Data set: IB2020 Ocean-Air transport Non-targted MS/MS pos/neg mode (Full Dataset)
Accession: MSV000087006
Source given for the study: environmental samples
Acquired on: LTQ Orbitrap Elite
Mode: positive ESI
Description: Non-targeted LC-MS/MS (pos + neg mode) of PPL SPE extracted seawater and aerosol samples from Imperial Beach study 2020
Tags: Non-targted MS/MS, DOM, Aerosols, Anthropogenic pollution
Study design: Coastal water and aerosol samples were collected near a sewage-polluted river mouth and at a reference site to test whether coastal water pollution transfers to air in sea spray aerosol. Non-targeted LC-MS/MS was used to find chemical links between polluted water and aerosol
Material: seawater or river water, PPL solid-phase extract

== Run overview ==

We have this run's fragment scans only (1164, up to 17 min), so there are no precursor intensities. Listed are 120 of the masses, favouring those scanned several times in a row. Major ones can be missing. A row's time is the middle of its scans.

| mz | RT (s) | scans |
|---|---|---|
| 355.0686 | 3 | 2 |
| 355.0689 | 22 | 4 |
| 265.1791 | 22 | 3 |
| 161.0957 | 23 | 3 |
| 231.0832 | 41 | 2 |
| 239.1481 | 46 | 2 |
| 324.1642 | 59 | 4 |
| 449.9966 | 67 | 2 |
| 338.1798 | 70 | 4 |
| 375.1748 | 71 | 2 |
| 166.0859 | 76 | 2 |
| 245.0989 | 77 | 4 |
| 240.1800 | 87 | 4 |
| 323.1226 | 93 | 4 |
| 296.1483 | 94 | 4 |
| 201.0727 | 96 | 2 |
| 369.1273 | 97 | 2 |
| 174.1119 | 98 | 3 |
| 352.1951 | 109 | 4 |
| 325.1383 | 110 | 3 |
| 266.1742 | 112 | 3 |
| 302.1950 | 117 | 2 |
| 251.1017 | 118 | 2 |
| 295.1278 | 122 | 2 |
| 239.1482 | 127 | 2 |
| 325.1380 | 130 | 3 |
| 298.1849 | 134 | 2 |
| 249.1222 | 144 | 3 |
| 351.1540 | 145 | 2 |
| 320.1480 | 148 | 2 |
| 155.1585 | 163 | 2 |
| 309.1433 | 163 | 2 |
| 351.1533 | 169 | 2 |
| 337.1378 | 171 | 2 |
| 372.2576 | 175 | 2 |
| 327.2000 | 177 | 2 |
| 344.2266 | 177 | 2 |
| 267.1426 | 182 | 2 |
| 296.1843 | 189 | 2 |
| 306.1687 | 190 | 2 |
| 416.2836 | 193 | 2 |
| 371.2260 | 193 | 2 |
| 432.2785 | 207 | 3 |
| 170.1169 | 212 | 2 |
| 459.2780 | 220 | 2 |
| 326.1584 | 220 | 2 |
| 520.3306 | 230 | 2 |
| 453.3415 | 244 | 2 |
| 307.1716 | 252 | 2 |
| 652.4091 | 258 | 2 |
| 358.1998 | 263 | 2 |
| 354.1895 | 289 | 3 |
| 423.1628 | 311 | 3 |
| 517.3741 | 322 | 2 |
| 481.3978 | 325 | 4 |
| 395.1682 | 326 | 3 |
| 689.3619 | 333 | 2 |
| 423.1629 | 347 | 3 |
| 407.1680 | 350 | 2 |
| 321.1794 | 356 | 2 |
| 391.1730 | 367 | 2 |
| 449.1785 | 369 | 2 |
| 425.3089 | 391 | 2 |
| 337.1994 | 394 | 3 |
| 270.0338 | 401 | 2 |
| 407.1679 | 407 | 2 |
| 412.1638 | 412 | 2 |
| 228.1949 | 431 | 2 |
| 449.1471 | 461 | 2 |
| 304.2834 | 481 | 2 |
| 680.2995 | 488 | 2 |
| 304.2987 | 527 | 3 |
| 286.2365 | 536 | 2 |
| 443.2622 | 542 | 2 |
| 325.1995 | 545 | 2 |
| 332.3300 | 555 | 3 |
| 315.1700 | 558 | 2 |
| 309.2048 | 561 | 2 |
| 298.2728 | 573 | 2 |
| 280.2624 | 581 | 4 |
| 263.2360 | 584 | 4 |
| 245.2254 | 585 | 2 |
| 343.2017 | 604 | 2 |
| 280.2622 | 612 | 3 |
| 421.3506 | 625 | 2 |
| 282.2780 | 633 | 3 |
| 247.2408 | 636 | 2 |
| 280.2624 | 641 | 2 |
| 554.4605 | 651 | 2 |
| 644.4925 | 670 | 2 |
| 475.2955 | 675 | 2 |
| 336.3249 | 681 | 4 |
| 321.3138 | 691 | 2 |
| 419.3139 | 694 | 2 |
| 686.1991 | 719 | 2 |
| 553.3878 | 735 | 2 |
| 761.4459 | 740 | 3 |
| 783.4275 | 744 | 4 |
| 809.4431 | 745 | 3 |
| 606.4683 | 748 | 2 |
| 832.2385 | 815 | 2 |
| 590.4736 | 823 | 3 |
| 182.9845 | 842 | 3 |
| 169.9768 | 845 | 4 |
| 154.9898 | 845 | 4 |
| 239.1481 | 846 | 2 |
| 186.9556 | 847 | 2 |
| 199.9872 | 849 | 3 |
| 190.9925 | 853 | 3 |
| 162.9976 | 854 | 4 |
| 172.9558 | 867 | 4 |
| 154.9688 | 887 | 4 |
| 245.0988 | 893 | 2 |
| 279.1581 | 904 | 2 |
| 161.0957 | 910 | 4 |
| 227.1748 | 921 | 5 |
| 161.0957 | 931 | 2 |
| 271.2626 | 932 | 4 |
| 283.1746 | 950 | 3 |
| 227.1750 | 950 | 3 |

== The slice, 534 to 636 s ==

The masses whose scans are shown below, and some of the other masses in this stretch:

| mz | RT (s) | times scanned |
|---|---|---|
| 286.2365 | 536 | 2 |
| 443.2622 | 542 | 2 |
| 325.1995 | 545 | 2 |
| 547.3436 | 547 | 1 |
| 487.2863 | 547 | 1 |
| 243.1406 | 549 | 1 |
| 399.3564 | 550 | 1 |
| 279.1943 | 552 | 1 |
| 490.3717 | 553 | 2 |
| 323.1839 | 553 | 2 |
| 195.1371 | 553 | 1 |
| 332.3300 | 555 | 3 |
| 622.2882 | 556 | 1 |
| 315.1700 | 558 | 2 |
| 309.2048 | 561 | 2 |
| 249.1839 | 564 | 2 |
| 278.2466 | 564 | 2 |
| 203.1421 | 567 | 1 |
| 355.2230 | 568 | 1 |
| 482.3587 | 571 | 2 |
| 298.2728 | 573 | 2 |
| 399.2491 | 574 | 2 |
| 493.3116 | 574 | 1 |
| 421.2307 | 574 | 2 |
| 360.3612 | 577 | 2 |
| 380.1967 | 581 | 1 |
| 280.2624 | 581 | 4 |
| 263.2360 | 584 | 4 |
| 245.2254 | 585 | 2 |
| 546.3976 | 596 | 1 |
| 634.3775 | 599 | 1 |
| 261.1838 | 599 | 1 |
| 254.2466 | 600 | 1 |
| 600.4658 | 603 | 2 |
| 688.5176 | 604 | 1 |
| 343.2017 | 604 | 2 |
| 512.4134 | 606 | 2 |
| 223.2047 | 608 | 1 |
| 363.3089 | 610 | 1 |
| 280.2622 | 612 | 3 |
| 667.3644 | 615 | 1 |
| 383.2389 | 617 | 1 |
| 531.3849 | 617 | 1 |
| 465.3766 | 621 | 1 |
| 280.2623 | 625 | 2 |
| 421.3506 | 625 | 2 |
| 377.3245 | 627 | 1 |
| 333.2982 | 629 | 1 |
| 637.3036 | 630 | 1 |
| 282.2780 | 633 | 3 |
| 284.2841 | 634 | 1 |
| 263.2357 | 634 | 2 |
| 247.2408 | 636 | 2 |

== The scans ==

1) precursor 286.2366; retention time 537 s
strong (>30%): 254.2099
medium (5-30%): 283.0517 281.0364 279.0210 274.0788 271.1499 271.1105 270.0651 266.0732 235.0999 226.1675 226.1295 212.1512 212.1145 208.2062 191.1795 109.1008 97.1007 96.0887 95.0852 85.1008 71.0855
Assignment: Likely formula C16H31NO3 ([M+H]+, ion C16H32NO3+).
Peak assignments:
m/z 71.0855 C5H11+
m/z 85.1008 C6H13+
m/z 95.0852 C7H11+ loss of C9H21NO3
m/z 97.1007 C7H13+ loss of C9H19NO3
m/z 109.1008 C8H13+ loss of C8H19NO3
m/z 254.2099 C15H28NO2+ loss of CH4O
Candidates for C16H31NO3 [M+H]+, with the chance of each:
Gly-C14:0, CCCCCCCCCCCCCC(=O)NCC(=O)O, p=7%
methyl 6-(nonylamino)-6-oxohexanoate, CCCCCCCCCNC(=O)CCCCC(=O)OC, p=5%
something else, p=88%

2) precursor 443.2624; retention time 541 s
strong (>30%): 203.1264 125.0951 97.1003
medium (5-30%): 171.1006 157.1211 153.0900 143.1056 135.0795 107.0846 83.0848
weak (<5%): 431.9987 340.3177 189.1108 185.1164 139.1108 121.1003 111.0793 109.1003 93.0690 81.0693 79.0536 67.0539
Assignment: Likely formula C23H38O8 ([M+H]+, ion C23H39O8+).
Peak assignments:
m/z 83.0848 C6H11+
m/z 93.0690 C7H9+
m/z 97.1003 C7H13+
m/z 107.0846 C8H11+
m/z 125.0951 C8H13O+
m/z 135.0795 C9H11O+
m/z 143.1056 C8H15O2+
m/z 153.0900 C9H13O2+
m/z 157.1211 C9H17O2+
m/z 171.1006 C9H15O3+
m/z 203.1264 C10H19O4+

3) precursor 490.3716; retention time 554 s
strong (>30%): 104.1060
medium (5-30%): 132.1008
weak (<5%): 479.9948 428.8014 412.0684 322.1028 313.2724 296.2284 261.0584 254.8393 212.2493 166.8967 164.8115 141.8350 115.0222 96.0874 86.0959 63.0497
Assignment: Formula candidates: C26H52NO7+ 0.75. Low-mass fragments fit 132.1008 C6H14NO2+, 104.1060 C5H14NO+. Possible markers: 104.1060 (choline).

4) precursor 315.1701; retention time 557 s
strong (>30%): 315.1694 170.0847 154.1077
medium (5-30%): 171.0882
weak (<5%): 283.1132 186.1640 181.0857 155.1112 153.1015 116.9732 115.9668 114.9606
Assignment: Low-mass fragments fit 154.1077 C6H12N5+, 153.1015 C8H13N2O+.

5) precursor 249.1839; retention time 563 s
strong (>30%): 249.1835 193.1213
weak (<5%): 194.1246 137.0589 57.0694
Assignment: Likely 3',5'-Bis(tert-butyl)-4'-hydroxyacetophenone, CC(=O)c1cc(C(C)(C)C)c(O)c(C(C)(C)C)c1 (C16H24O2, [M+H]+).
Peak assignments:
m/z 193.1213 C12H17O2+ loss of C4H8
m/z 249.1835 C16H25O2+ precursor
Candidates for C16H24O2 [M+H]+, with the chance of each:
3',5'-Bis(tert-butyl)-4'-hydroxyacetophenone, CC(=O)c1cc(C(C)(C)C)c(O)c(C(C)(C)C)c1, p=75%
1-(3,5-ditert-butyl-2-hydroxyphenyl)ethanone, CC(=O)c1cc(C(C)(C)C)cc(C(C)(C)C)c1O, p=3%
7-tert-butyl-2,2,8-trimethyl-3,4-dihydrochromen-6-ol, Cc1c2c(cc(O)c1C(C)(C)C)CCC(C)(C)O2, p=3%
something else, p=19%

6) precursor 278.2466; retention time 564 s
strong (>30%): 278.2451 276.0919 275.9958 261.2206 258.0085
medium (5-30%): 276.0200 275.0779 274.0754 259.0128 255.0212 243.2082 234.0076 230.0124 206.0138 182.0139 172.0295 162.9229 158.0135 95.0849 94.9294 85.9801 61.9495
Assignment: Ion formula C18H32NO+; adduct and structure open. This scan alone may not settle the call.

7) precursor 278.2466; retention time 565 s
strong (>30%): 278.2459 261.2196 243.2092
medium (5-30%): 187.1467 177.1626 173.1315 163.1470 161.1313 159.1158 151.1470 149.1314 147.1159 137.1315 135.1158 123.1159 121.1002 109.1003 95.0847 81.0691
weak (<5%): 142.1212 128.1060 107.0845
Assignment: Ion formula C18H32NO+; adduct and structure open.
Peak assignments:
m/z 81.0691 C6H9+ loss of C12H23NO
m/z 95.0847 C7H11+ loss of C11H21NO
m/z 107.0845 C8H11+ loss of C10H21NO
m/z 109.1003 C8H13+ loss of C10H19NO
m/z 121.1002 C9H13+ loss of C9H19NO
m/z 123.1159 C9H15+ loss of C9H17NO
m/z 128.1060 C7H14NO+ loss of C11H18
m/z 135.1158 C10H15+ loss of C8H17NO
m/z 137.1315 C10H17+ loss of C8H15NO
m/z 142.1212 C8H16NO+ loss of C10H16
m/z 147.1159 C11H15+ loss of C7H17NO
m/z 149.1314 C11H17+ loss of C7H15NO
m/z 151.1470 C11H19+ loss of C7H13NO
m/z 161.1313 C12H17+ loss of C6H15NO
m/z 163.1470 C12H19+ loss of C6H13NO
m/z 177.1626 C13H21+ loss of C5H11NO
m/z 243.2092 C18H27+ loss of H2O + NH3
m/z 261.2196 C18H29O+ loss of NH3
m/z 278.2459 C18H32NO+ precursor

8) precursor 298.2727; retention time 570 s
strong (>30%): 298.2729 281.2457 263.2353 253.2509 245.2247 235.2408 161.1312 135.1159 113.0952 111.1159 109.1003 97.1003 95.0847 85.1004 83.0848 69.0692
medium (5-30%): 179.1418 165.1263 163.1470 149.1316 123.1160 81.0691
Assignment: Ion formula C18H36NO2+; adduct and structure open.
Peak assignments:
m/z 69.0692 C5H9+
m/z 81.0691 C6H9+
m/z 83.0848 C6H11+
m/z 85.1004 C6H13+
m/z 95.0847 C7H11+
m/z 97.1003 C7H13+
m/z 109.1003 C8H13+ loss of C10H23NO2
m/z 111.1159 C8H15+ loss of C10H21NO2
m/z 113.0952 C7H13O+ loss of C11H23NO
m/z 123.1160 C9H15+ loss of C9H21NO2
m/z 135.1159 C10H15+
m/z 149.1316 C11H17+
m/z 161.1312 C12H17+
m/z 163.1470 C12H19+
m/z 235.2408 C17H31+ loss of CH5NO2
m/z 245.2247 C18H29+ loss of 2 H2O + NH3
m/z 253.2509 C17H33O+ loss of CH3NO
m/z 263.2353 C18H31O+ loss of H2O + NH3
m/z 281.2457 C18H33O2+ loss of NH3
m/z 298.2729 C18H36NO2+ precursor

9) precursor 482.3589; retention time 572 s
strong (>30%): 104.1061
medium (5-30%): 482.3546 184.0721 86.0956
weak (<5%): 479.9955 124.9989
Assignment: Likely the lipid LPC O-16:0 (C24H52NO6P, [M+H]+).
Peak assignments:
m/z 86.0956 C5H12N+
m/z 104.1061 C5H14NO+
m/z 184.0721 C5H15NO4P+
m/z 482.3546 C24H53NO6P+ precursor

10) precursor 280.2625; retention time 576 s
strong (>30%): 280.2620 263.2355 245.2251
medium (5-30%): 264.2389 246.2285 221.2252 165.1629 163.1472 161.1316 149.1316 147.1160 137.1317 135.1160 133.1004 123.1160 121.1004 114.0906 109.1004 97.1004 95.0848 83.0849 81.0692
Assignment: Tentatively the lipid FA 18:2 amide (C18H33NO, [M+H]+).
Peak assignments:
m/z 81.0692 C6H9+ loss of C12H25NO
m/z 83.0849 C6H11+ loss of C12H23NO
m/z 95.0848 C7H11+ loss of C11H23NO
m/z 97.1004 C7H13+ loss of C11H21NO
m/z 109.1004 C8H13+ loss of C10H21NO
m/z 114.0906 C6H12NO+ loss of C12H22
m/z 121.1004 C9H13+ loss of C9H21NO
m/z 123.1160 C9H15+ loss of C9H19NO
m/z 133.1004 C10H13+
m/z 135.1160 C10H15+ loss of C8H19NO
m/z 137.1317 C10H17+ loss of C8H17NO
m/z 147.1160 C11H15+
m/z 149.1316 C11H17+ loss of C7H17NO
m/z 163.1472 C12H19+ loss of C6H15NO
m/z 165.1629 C12H21+ loss of C6H13NO
m/z 221.2252 C16H29+ loss of C2H5NO
m/z 245.2251 C18H29+ loss of H2O + NH3
m/z 263.2355 C18H31O+ loss of NH3
m/z 280.2620 C18H34NO+ precursor

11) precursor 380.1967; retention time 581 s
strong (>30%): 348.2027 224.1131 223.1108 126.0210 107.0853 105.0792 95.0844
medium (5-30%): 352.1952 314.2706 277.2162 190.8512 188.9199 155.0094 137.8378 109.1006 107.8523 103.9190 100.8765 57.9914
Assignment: Low-mass fragments fit 109.1006 C8H13+, 95.0844 C7H11+.

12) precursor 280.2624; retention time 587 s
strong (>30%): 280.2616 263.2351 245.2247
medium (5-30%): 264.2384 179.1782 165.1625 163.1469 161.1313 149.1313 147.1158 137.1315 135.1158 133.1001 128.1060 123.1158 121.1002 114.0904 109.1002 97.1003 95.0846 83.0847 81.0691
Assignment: Tentatively the lipid FA 18:2 amide (C18H33NO, [M+H]+).
Peak assignments:
m/z 81.0691 C6H9+ loss of C12H25NO
m/z 83.0847 C6H11+ loss of C12H23NO
m/z 95.0846 C7H11+ loss of C11H23NO
m/z 97.1003 C7H13+ loss of C11H21NO
m/z 109.1002 C8H13+ loss of C10H21NO
m/z 114.0904 C6H12NO+ loss of C12H22
m/z 121.1002 C9H13+ loss of C9H21NO
m/z 123.1158 C9H15+ loss of C9H19NO
m/z 128.1060 C7H14NO+ loss of C11H20
m/z 133.1001 C10H13+
m/z 135.1158 C10H15+ loss of C8H19NO
m/z 137.1315 C10H17+ loss of C8H17NO
m/z 147.1158 C11H15+
m/z 149.1313 C11H17+ loss of C7H17NO
m/z 163.1469 C12H19+ loss of C6H15NO
m/z 165.1625 C12H21+ loss of C6H13NO
m/z 179.1782 C13H23+ loss of C5H11NO
m/z 245.2247 C18H29+ loss of H2O + NH3
m/z 263.2351 C18H31O+ loss of NH3
m/z 280.2616 C18H34NO+ precursor

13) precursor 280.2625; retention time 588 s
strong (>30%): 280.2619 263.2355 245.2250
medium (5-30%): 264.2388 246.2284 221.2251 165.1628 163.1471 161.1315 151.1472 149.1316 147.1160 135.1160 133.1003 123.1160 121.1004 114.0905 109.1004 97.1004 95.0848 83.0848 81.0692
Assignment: Tentatively the lipid FA 18:2 amide (C18H33NO, [M+H]+).
Peak assignments:
m/z 81.0692 C6H9+ loss of C12H25NO
m/z 83.0848 C6H11+ loss of C12H23NO
m/z 95.0848 C7H11+ loss of C11H23NO
m/z 97.1004 C7H13+ loss of C11H21NO
m/z 109.1004 C8H13+ loss of C10H21NO
m/z 114.0905 C6H12NO+ loss of C12H22
m/z 121.1004 C9H13+ loss of C9H21NO
m/z 123.1160 C9H15+ loss of C9H19NO
m/z 133.1003 C10H13+
m/z 135.1160 C10H15+ loss of C8H19NO
m/z 147.1160 C11H15+
m/z 149.1316 C11H17+ loss of C7H17NO
m/z 151.1472 C11H19+ loss of C7H15NO
m/z 163.1471 C12H19+ loss of C6H15NO
m/z 165.1628 C12H21+ loss of C6H13NO
m/z 221.2251 C16H29+ loss of C2H5NO
m/z 245.2250 C18H29+ loss of H2O + NH3
m/z 263.2355 C18H31O+ loss of NH3
m/z 280.2619 C18H34NO+ precursor

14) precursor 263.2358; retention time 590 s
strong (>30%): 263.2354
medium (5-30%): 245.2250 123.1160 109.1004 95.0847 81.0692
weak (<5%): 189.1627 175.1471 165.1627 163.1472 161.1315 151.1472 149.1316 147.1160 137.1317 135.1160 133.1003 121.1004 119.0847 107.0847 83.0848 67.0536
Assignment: This mass peaks at the same time as that of scan 10, and together they fit one molecule, C18H33NO, as [M+H]+ there and [M+H-NH3]+ here. So this ion is probably C18H31O+.
Peak assignments:
m/z 67.0536 C5H7+ loss of C13H24O
m/z 81.0692 C6H9+ loss of C12H22O
m/z 83.0848 C6H11+ loss of C12H20O
m/z 95.0847 C7H11+ loss of C11H20O
m/z 107.0847 C8H11+ loss of C10H20O
m/z 109.1004 C8H13+ loss of C10H18O
m/z 119.0847 C9H11+ loss of C9H20O
m/z 121.1004 C9H13+ loss of C9H18O
m/z 123.1160 C9H15+ loss of C9H16O
m/z 133.1003 C10H13+ loss of C8H18O
m/z 135.1160 C10H15+ loss of C8H16O
m/z 137.1317 C10H17+ loss of C8H14O
m/z 147.1160 C11H15+ loss of C7H16O
m/z 149.1316 C11H17+ loss of C7H14O
m/z 151.1472 C11H19+ loss of C7H12O
m/z 161.1315 C12H17+ loss of C6H14O
m/z 163.1472 C12H19+ loss of C6H12O
m/z 165.1627 C12H21+ loss of C6H10O
m/z 175.1471 C13H19+ loss of C5H12O
m/z 189.1627 C14H21+ loss of C4H10O
m/z 245.2250 C18H29+ loss of H2O
m/z 263.2354 C18H31O+ precursor

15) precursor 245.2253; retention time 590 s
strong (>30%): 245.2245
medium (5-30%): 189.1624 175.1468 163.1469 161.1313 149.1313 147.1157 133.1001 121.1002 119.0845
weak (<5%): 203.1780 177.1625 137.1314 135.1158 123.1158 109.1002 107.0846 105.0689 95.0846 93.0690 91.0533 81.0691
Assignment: Ion formula C18H29+; adduct and structure open. May be an in-source fragment.
Peak assignments:
m/z 81.0691 C6H9+ loss of C12H20
m/z 91.0533 C7H7+ loss of C11H22
m/z 93.0690 C7H9+ loss of C11H20
m/z 95.0846 C7H11+ loss of C11H18
m/z 105.0689 C8H9+ loss of C10H20
m/z 107.0846 C8H11+ loss of C10H18
m/z 109.1002 C8H13+ loss of C10H16
m/z 119.0845 C9H11+ loss of C9H18
m/z 121.1002 C9H13+ loss of C9H16
m/z 123.1158 C9H15+ loss of C9H14
m/z 133.1001 C10H13+ loss of C8H16
m/z 135.1158 C10H15+ loss of C8H14
m/z 137.1314 C10H17+ loss of C8H12
m/z 147.1157 C11H15+ loss of C7H14
m/z 149.1313 C11H17+ loss of C7H12
m/z 161.1313 C12H17+ loss of C6H12
m/z 163.1469 C12H19+ loss of C6H10
m/z 175.1468 C13H19+ loss of C5H10
m/z 177.1625 C13H21+ loss of C5H8
m/z 189.1624 C14H21+ loss of C4H8
m/z 203.1780 C15H23+ loss of C3H6
m/z 245.2245 C18H29+ precursor

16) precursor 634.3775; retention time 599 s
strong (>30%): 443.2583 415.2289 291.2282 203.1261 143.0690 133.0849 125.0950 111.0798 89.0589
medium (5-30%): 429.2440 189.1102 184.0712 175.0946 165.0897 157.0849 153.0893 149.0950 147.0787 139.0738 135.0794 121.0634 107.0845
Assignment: Likely formula C31H52O12 ([M+NH4]+, ion C31H56NO12+).
Peak assignments:
m/z 89.0589 C4H9O2+
m/z 107.0845 C8H11+
m/z 111.0798 C7H11O+
m/z 121.0634 C8H9O+
m/z 125.0950 C8H13O+
m/z 133.0849 C6H13O3+
m/z 135.0794 C9H11O+
m/z 139.0738 C8H11O2+
m/z 143.0690 C7H11O3+
m/z 147.0787 C10H11O+
m/z 149.0950 C10H13O+
m/z 153.0893 C9H13O2+
m/z 157.0849 C8H13O3+
m/z 165.0897 C10H13O2+
m/z 175.0946 C8H15O4+
m/z 189.1102 C9H17O4+
m/z 203.1261 C10H19O4+
m/z 415.2289 C21H35O8+
m/z 429.2440 C22H37O8+

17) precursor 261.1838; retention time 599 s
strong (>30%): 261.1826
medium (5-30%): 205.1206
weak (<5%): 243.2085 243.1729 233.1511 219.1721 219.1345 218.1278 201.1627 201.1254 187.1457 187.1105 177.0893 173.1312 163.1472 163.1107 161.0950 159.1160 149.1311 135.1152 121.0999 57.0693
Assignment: Ion formula C17H25O2+; adduct and structure open.
Peak assignments:
m/z 57.0693 C4H9+
m/z 121.0999 C9H13+ loss of C8H12O2
m/z 135.1152 C10H15+ loss of C7H10O2
m/z 149.1311 C11H17+ loss of C6H8O2
m/z 159.1160 C12H15+ loss of C5H10O2
m/z 161.0950 C11H13O+ loss of C6H12O
m/z 163.1107 C11H15O+ loss of C6H10O
m/z 163.1472 C12H19+ loss of C5H6O2
m/z 173.1312 C13H17+ loss of C4H8O2
m/z 177.0893 C11H13O2+ loss of C6H12
m/z 187.1105 C13H15O+ loss of C4H10O
m/z 187.1457 C14H19+ loss of C3H6O2
m/z 201.1254 C14H17O+ loss of C3H8O
m/z 201.1627 C15H21+ loss of C2H4O2
m/z 205.1206 C13H17O2+ loss of C4H8
m/z 218.1278 C14H18O2+•
m/z 219.1721 C15H23O+ loss of C2H2O
m/z 233.1511 C15H21O2+ loss of C2H4
m/z 243.1729 C17H23O+ loss of H2O
m/z 261.1826 C17H25O2+ precursor

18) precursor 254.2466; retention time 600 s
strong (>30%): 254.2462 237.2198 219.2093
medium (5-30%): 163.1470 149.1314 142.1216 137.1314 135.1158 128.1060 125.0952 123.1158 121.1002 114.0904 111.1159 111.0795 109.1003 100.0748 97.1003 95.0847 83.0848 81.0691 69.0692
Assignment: Likely formula C16H31NO ([M+H]+, ion C16H32NO+).
Peak assignments:
m/z 69.0692 C5H9+ loss of C11H23NO
m/z 81.0691 C6H9+ loss of C10H23NO
m/z 83.0848 C6H11+ loss of C10H21NO
m/z 95.0847 C7H11+ loss of C9H21NO
m/z 97.1003 C7H13+ loss of C9H19NO
m/z 100.0748 C5H10NO+ loss of C11H22
m/z 109.1003 C8H13+ loss of C8H19NO
m/z 111.0795 C7H11O+ loss of C9H21N
m/z 111.1159 C8H15+ loss of C8H17NO
m/z 114.0904 C6H12NO+ loss of C10H20
m/z 121.1002 C9H13+
m/z 123.1158 C9H15+ loss of C7H17NO
m/z 125.0952 C8H13O+ loss of C8H19N
m/z 128.1060 C7H14NO+ loss of C9H18
m/z 135.1158 C10H15+
m/z 137.1314 C10H17+ loss of C6H15NO
m/z 142.1216 C8H16NO+ loss of C8H16
m/z 219.2093 C16H27+ loss of H2O + NH3
m/z 237.2198 C16H29O+ loss of NH3
m/z 254.2462 C16H32NO+ precursor

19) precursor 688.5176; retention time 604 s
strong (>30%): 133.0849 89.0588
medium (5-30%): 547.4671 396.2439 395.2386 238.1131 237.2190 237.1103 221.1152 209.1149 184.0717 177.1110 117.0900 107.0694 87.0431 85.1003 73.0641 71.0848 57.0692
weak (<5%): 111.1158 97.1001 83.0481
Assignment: Likely formula C34H70O12 ([M+NH4]+, ion C34H74NO12+). Likely class: Organooxygen compounds.
Peak assignments:
m/z 57.0692 C4H9+
m/z 71.0848 C5H11+
m/z 73.0641 C4H9O+
m/z 83.0481 C5H7O+
m/z 85.1003 C6H13+
m/z 87.0431 C4H7O2+
m/z 89.0588 C4H9O2+
m/z 97.1001 C7H13+
m/z 107.0694 C4H11O3+
m/z 111.1158 C8H15+
m/z 117.0900 C6H13O2+
m/z 133.0849 C6H13O3+
m/z 177.1110 C8H17O4+
m/z 209.1149 C12H17O3+
m/z 221.1152 C13H17O3+
m/z 237.1103 C13H17O4+
m/z 237.2190 C16H29O+
Candidates for C34H70O12 [M+NH4]+, with the chance of each:
CCCCCCCCCCCCOCCOCCOCCOCCOCCOCCOCCOCCOCCOCCOCCO, p=44%
something else, p=56%

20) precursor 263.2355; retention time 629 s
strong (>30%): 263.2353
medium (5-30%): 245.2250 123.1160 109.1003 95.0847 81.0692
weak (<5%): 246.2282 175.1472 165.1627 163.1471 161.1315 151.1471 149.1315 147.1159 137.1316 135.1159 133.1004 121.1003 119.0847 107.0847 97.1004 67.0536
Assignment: Ion formula C18H31O+; adduct and structure open.
Peak assignments:
m/z 67.0536 C5H7+ loss of C13H24O
m/z 81.0692 C6H9+ loss of C12H22O
m/z 95.0847 C7H11+ loss of C11H20O
m/z 97.1004 C7H13+ loss of C11H18O
m/z 107.0847 C8H11+ loss of C10H20O
m/z 109.1003 C8H13+ loss of C10H18O
m/z 119.0847 C9H11+ loss of C9H20O
m/z 121.1003 C9H13+ loss of C9H18O
m/z 123.1160 C9H15+ loss of C9H16O
m/z 133.1004 C10H13+ loss of C8H18O
m/z 135.1159 C10H15+ loss of C8H16O
m/z 137.1316 C10H17+ loss of C8H14O
m/z 147.1159 C11H15+ loss of C7H16O
m/z 149.1315 C11H17+ loss of C7H14O
m/z 151.1471 C11H19+ loss of C7H12O
m/z 161.1315 C12H17+ loss of C6H14O
m/z 163.1471 C12H19+ loss of C6H12O
m/z 165.1627 C12H21+ loss of C6H10O
m/z 175.1472 C13H19+ loss of C5H12O
m/z 245.2250 C18H29+ loss of H2O
m/z 263.2353 C18H31O+ precursor

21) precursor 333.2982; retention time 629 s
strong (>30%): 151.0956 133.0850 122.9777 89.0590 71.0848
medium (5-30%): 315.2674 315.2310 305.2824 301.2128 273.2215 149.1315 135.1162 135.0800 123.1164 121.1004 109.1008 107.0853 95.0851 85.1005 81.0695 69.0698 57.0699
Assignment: Likely formula C19H40O4 ([M+H]+, ion C19H41O4+).
Peak assignments:
m/z 57.0699 C4H9+
m/z 69.0698 C5H9+
m/z 71.0848 C5H11+
m/z 81.0695 C6H9+
m/z 85.1005 C6H13+
m/z 95.0851 C7H11+
m/z 107.0853 C8H11+
m/z 109.1008 C8H13+
m/z 121.1004 C9H13+
m/z 123.1164 C9H15+
m/z 135.1162 C10H15+
m/z 149.1315 C11H17+
m/z 151.0956 C6H15O4+ loss of C13H26

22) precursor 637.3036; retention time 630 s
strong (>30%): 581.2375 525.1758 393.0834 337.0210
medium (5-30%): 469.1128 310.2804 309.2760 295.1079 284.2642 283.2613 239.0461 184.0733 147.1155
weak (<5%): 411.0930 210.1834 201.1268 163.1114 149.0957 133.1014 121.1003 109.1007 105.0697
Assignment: Tentatively CC(C)(C)c1ccc(OP2(=O)OCC3(CO2)COP(=O)(Oc2ccc(C(C)(C)C)cc2C(C)(C)C)OC3)c(C(C)(C)C)c1 (C33H50O8P2, [M+H]+). This scan alone may not settle the call.
Peak assignments:
m/z 147.1155 C11H15+
m/z 283.2613 C18H35O2+
m/z 295.1079 C15H20O4P+
m/z 309.2760 C20H37O2+
m/z 337.0210 C11H15O8P2+
m/z 393.0834 C15H23O8P2+
m/z 469.1128 C21H27O8P2+ loss of C12H24
m/z 525.1758 C25H35O8P2+ loss of C8H16
m/z 581.2375 C29H43O8P2+ loss of C4H8
Candidates for C33H50O8P2 [M+H]+, with the chance of each:
CC(C)(C)c1ccc(OP2(=O)OCC3(CO2)COP(=O)(Oc2ccc(C(C)(C)C)cc2C(C)(C)C)OC3)c(C(C)(C)C)c1, p=60%
something else, p=40%

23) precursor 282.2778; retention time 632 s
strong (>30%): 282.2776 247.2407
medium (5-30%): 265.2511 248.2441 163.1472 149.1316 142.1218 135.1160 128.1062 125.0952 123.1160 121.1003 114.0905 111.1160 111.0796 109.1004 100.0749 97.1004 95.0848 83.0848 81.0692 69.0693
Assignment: Tentatively the lipid FA 18:1 amide (C18H35NO, [M+H]+).
Peak assignments:
m/z 69.0693 C5H9+
m/z 81.0692 C6H9+
m/z 83.0848 C6H11+ loss of C12H25NO
m/z 95.0848 C7H11+ loss of C11H25NO
m/z 97.1004 C7H13+ loss of C11H23NO
m/z 100.0749 C5H10NO+ loss of C13H26
m/z 109.1004 C8H13+ loss of C10H23NO
m/z 111.0796 C7H11O+ loss of C11H25N
m/z 111.1160 C8H15+ loss of C10H21NO
m/z 114.0905 C6H12NO+ loss of C12H24
m/z 121.1003 C9H13+
m/z 123.1160 C9H15+ loss of C9H21NO
m/z 125.0952 C8H13O+ loss of C10H23N
m/z 128.1062 C7H14NO+ loss of C11H22
m/z 135.1160 C10H15+
m/z 142.1218 C8H16NO+ loss of C10H20
m/z 149.1316 C11H17+
m/z 247.2407 C18H31+ loss of H2O + NH3
m/z 265.2511 C18H33O+ loss of NH3
m/z 282.2776 C18H36NO+ precursor

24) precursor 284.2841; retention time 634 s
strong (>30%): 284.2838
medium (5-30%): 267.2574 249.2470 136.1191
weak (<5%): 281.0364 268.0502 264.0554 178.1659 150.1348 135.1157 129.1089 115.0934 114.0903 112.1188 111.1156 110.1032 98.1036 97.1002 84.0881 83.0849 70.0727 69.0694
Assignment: Mass differences fit NH3 to 267.2574, H2O + NH3 to 249.2470. Low-mass fragments fit 83.0849 C6H11+, 69.0694 C5H9+.

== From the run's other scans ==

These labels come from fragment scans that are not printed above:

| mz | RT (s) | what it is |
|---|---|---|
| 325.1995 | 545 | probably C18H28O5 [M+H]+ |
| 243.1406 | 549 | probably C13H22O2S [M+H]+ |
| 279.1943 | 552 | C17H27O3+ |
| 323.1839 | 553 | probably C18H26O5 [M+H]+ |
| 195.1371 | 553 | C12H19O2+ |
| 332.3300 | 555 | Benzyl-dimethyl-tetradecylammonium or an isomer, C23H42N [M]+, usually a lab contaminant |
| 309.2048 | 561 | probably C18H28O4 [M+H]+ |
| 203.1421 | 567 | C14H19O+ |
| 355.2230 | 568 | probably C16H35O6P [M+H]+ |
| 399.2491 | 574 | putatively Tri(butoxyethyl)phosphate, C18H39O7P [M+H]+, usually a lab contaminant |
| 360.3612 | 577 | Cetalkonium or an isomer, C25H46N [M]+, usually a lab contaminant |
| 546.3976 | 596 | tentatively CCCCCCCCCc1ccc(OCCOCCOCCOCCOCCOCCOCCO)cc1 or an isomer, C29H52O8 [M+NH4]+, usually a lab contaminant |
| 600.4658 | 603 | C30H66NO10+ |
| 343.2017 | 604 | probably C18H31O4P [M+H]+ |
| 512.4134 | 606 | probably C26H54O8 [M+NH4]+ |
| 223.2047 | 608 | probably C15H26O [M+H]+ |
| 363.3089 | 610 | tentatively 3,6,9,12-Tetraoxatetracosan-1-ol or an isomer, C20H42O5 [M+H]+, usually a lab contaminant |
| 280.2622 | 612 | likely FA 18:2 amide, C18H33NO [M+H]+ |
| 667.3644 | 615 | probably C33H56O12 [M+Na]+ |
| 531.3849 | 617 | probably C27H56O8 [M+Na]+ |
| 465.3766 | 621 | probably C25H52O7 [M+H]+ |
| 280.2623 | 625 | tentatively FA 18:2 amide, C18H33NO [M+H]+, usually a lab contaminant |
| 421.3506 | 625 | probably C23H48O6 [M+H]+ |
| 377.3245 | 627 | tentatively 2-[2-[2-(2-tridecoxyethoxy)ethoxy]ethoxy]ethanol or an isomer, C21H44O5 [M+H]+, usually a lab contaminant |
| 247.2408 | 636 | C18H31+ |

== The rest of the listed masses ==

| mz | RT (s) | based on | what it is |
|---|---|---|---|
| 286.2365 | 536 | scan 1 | probably C16H31NO3 [M+H]+ |
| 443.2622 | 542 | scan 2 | probably C23H38O8 [M+H]+ |
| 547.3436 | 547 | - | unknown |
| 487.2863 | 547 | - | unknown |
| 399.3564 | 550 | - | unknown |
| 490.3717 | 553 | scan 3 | unknown |
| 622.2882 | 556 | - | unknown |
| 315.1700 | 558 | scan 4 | unknown |
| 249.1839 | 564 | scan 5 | likely 3',5'-Bis(tert-butyl)-4'-hydroxyacetophenone, C16H24O2 [M+H]+, usually a lab contaminant |
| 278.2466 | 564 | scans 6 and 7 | probably C18H32NO+ |
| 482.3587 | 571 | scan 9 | likely LPC O-16:0, C24H52NO6P [M+H]+ |
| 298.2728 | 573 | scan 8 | C18H36NO2+ |
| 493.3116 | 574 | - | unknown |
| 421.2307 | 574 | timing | probably [M+Na]+ of the molecule that gives 399.2491 (putatively Tri(butoxyethyl)phosphate), usually a lab contaminant |
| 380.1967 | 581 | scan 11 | unknown |
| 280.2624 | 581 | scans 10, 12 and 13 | tentatively FA 18:2 amide, C18H33NO [M+H]+, usually a lab contaminant |
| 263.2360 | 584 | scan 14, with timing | probably [M+H-NH3]+ of the molecule that gives 280.2624 (tentatively FA 18:2 amide), usually a lab contaminant |
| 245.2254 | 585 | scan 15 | C18H29+ |
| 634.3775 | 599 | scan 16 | probably C31H52O12 [M+NH4]+ |
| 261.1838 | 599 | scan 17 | C17H25O2+ |
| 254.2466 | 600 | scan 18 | probably C16H31NO [M+H]+ |
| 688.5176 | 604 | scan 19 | probably C34H70O12 [M+NH4]+ |
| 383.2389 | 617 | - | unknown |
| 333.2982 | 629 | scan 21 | probably C19H40O4 [M+H]+ |
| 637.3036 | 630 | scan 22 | tentatively CC(C)(C)c1ccc(OP2(=O)OCC3(CO2)COP(=O)(Oc2ccc(C(C)(C)C)cc2C(C)(C)C)OC3)c(C(C)(C)C)c1, C33H50O8P2 [M+H]+, usually a lab contaminant |
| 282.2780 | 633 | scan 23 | tentatively FA 18:1 amide, C18H35NO [M+H]+, usually a lab contaminant |
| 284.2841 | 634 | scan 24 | unknown |
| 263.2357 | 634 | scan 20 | C18H31O+ |

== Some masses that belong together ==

- At 574 s, 2 masses probably come from one molecule, putatively Tri(butoxyethyl)phosphate (C18H39O7P), usually a lab contaminant: 399.2491 [M+H]+ and 421.2307 [M+Na]+.
- At 581 s, 2 masses probably come from one molecule, tentatively FA 18:2 amide (C18H33NO), usually a lab contaminant: 280.2624 [M+H]+ and 263.2360 [M+H-NH3]+.